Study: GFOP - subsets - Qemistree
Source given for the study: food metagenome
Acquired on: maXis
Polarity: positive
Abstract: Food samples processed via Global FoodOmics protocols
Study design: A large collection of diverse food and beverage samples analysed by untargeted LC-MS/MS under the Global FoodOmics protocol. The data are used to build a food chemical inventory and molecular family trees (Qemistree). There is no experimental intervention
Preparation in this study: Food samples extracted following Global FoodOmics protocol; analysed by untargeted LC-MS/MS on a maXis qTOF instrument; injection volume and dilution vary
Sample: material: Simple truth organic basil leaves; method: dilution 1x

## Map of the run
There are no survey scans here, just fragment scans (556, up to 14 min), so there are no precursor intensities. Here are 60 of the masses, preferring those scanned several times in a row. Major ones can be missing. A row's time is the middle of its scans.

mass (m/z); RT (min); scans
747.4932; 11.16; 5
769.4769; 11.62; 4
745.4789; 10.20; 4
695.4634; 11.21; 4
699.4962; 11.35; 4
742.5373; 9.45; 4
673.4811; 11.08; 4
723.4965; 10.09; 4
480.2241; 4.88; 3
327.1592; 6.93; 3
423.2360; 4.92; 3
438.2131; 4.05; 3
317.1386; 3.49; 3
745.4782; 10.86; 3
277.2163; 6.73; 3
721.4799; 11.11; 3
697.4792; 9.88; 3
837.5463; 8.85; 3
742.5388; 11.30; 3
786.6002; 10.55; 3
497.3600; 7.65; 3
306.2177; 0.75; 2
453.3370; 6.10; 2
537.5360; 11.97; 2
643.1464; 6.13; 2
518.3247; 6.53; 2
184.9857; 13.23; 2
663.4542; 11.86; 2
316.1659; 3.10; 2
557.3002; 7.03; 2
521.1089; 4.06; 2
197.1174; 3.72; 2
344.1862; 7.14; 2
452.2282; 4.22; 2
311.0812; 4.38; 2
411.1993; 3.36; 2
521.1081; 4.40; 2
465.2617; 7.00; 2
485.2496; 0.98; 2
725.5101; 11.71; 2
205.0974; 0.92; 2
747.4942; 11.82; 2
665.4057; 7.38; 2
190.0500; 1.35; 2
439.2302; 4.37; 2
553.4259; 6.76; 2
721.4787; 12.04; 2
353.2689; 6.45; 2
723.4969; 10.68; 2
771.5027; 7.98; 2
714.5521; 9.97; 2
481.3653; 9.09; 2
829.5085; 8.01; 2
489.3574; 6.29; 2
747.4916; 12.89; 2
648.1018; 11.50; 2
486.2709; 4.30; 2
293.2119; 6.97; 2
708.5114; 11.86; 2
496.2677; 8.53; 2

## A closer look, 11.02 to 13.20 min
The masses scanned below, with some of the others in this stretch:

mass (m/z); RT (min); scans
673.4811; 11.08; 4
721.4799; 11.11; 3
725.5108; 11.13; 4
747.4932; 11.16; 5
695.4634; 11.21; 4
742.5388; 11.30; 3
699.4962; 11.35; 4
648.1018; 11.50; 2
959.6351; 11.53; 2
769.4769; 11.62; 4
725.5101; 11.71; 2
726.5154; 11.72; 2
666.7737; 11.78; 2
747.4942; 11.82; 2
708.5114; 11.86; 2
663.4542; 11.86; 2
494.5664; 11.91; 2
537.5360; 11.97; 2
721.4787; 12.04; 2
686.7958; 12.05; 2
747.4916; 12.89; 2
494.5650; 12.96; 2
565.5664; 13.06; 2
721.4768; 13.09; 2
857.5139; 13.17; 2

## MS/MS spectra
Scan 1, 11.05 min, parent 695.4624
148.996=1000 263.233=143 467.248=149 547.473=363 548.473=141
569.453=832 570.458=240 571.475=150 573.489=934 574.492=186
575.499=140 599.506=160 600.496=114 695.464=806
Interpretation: C37H69NaO8P+; most likely C37H69O8P as [M+Na]+. No structure assigned.

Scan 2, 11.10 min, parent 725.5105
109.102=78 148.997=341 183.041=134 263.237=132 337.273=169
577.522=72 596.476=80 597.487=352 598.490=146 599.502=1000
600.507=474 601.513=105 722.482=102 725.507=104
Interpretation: Composition C41H74O8P+; not identified further.

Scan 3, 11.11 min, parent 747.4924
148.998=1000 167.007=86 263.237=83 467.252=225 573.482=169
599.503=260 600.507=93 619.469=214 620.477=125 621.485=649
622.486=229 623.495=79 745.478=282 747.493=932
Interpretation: Tentatively CCCCCC=CCC=CCCCCCCCC(=O)OCC(COP(=O)(O)OCC)OC(=O)CCCCCCCC=CCC=CCCCCC or a related isomer (C41H73O8P, [M+Na]+). (p = 0.50). Class: Glycerophospholipids.
Annotated peaks:
  747.493: C41H73NaO8P+ precursor
  263.237: C18H31O+
  167.007: C2H9NaO5P+
  148.998: C2H7NaO4P+

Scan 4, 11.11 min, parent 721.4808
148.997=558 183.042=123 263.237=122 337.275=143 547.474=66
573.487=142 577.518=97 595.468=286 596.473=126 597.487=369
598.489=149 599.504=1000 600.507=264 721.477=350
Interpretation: Tentative composition C39H71NaO8P+.

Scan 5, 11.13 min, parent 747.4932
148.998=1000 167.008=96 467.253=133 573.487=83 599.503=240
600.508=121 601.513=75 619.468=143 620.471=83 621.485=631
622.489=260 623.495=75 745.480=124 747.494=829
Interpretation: Tentatively CCCCCC=CCC=CCCCCCCCC(=O)OCC(COP(=O)(O)OCC)OC(=O)CCCCCCCC=CCC=CCCCCC or a related isomer (C41H73O8P, [M+Na]+). (p = 0.51). Class: Glycerophospholipids.
Annotated peaks:
  747.494: C41H73NaO8P+ precursor
  573.487: C35H66NaO4+
  467.253: C23H41NaO6P+
  167.008: C2H9NaO5P+
  148.998: C2H7NaO4P+

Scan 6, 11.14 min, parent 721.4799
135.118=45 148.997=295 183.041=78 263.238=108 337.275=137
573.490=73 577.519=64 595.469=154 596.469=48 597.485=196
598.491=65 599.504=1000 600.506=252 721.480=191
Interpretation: Tentative composition C39H71NaO8P+.

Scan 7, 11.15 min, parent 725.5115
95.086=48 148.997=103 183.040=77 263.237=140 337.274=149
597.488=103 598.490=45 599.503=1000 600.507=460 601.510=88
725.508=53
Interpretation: Appears at about the same time as scan 3, and together they fit one molecule, C41H73O8P, as [M+Na]+ there and [M+H]+ here. The ion is then C41H74O8P+.
Annotated peaks:
  725.508: C41H74O8P+ precursor
  599.503: C39H67O4+
  597.488: C39H65O4+
  337.274: C21H37O3+
  263.237: C18H31O+
  95.086: C7H11+

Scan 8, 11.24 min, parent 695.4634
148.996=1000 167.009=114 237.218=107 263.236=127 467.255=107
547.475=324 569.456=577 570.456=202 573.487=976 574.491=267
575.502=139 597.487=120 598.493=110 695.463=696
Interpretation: C37H69NaO8P+; most likely C37H69O8P as [M+Na]+. No structure assigned. (p = 0.92). Class: Glycerophospholipids.
Structure candidates for C37H69O8P [M+Na]+, most likely first:
  CCCCCC=CCC=CCCCCCCCC(=O)OC(COC(=O)CCCCCCCCCCCCC)COP(=O)(O)OCC: 0.24
  CCCCCCC=CCCCCCCCC(=O)OCC(COP(=O)(O)OCC)OC(=O)CCCCCCCC=CCCCCCC: 0.06
  CCCCCC=CCCCCCCCC(=O)OCC(COP(=O)(O)OCC)OC(=O)CCCCCCCC=CCCCCCCC: 0.05
  CCCCCC=CCC=CCCCCCCCCCC(=O)OC(COC(=O)CCCCCCCCCCC)COP(=O)(O)OCC: 0.04
  something else: 0.61
Annotated peaks:
  695.463: C37H69NaO8P+ precursor
  598.493: C37H67NaO4+•
  597.487: C37H66NaO4+ loss of H3PO4
  575.502: C35H68NaO4+
  573.487: C35H66NaO4+
  467.255: C23H41NaO6P+
  167.009: C2H9NaO5P+

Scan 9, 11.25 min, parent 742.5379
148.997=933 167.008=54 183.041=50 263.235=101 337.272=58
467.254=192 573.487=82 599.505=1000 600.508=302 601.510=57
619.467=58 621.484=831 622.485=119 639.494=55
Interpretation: Composition C41H77NO8P+; not identified further.

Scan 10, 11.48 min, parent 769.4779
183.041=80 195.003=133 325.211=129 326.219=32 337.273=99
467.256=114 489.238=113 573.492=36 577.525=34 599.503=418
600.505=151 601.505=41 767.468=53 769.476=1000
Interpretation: Tentative composition C43H71NaO8P+. This ion alone may not settle the call. (p = 0.58).
Annotated peaks:
  769.476: C43H71NaO8P+ precursor
  489.238: C25H39NaO6P+
  467.256: C25H40O6P+
  337.273: C21H37O3+
  195.003: C3H9NaO6P+

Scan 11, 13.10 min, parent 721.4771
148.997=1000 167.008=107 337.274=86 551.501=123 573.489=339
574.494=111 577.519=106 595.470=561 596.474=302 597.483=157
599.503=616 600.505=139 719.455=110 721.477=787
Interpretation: [M+Na]+ of C39H71O8P; probably CCC=CCC=CCC=CCCCCCCCC(=O)OC(COC(=O)CCCCCCCCCCCCCCC)COP(=O)(O)OCC or a near isomer. (p = 0.90). Class: Glycerophospholipids.
Structure candidates for C39H71O8P [M+Na]+, most likely first:
  CCC=CCC=CCC=CCCCCCCCC(=O)OC(COC(=O)CCCCCCCCCCCCCCC)COP(=O)(O)OCC: 0.21
  CCCC=CCC=CCCCCCCCC(=O)OC(COC(=O)CCCCCCCC=CCCCCCCCC)COP(=O)(O)OCC: 0.04
  CCC=CCC=CCC=CCCCCCCCCCC(=O)OC(COC(=O)CCCCCCCCCCCCC)COP(=O)(O)OCC: 0.03
  something else: 0.72
Annotated peaks:
  721.477: C39H71NaO8P+ precursor
  599.503: C37H68NaO4+
  577.519: C37H69O4+
  573.489: C37H65O4+
  551.501: C33H68NaO4+
  337.274: C21H37O3+
  167.008: C2H9NaO5P+
  148.997: C2H7NaO4P+

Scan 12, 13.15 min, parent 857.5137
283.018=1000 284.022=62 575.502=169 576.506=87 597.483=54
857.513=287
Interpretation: Composition C43H79NaO13P+; not identified further.

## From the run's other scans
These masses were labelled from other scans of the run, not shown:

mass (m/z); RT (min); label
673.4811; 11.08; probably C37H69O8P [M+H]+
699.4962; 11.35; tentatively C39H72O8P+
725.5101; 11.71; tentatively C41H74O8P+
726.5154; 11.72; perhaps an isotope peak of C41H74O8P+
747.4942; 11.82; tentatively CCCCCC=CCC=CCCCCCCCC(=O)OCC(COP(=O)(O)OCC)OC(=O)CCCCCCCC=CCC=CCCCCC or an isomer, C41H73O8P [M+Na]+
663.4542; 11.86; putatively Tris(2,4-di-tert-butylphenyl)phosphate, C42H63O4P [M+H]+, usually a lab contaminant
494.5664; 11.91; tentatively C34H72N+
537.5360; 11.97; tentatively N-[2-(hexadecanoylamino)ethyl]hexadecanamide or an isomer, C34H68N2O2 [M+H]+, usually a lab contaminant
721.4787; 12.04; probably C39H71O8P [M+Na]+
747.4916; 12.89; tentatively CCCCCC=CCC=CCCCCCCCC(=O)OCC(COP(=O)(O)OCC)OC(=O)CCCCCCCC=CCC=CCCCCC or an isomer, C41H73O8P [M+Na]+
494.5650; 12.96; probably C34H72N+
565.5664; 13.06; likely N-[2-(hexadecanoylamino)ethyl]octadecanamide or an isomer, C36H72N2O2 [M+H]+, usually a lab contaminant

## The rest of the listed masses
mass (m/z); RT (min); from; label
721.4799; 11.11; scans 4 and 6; tentatively C39H71NaO8P+
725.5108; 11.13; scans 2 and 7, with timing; probably [M+H]+ of the molecule that gives 747.4932 (C41H73O8P)
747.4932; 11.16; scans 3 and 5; tentatively CCCCCC=CCC=CCCCCCCCC(=O)OCC(COP(=O)(O)OCC)OC(=O)CCCCCCCC=CCC=CCCCCC or an isomer, C41H73O8P [M+Na]+
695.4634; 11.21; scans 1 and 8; probably C37H69O8P [M+Na]+
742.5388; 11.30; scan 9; probably C41H77NO8P+
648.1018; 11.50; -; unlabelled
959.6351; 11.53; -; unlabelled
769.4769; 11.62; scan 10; tentatively C43H71NaO8P+
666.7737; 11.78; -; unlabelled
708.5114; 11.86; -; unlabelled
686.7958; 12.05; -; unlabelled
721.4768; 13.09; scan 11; likely CCC=CCC=CCC=CCCCCCCCC(=O)OC(COC(=O)CCCCCCCCCCCCCCC)COP(=O)(O)OCC or an isomer, C39H71O8P [M+Na]+
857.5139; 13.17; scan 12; probably C43H79NaO13P+

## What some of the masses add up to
- At 11.16 min, 2 masses probably come from one molecule, tentatively CCCCCC=CCC=CCCCCCCCC(=O)OCC(COP(=O)(O)OCC)OC(=O)CCCCCCCC=CCC=CCCCCC or an isomer (C41H73O8P): 747.4932 [M+Na]+ and 725.5108 [M+H]+.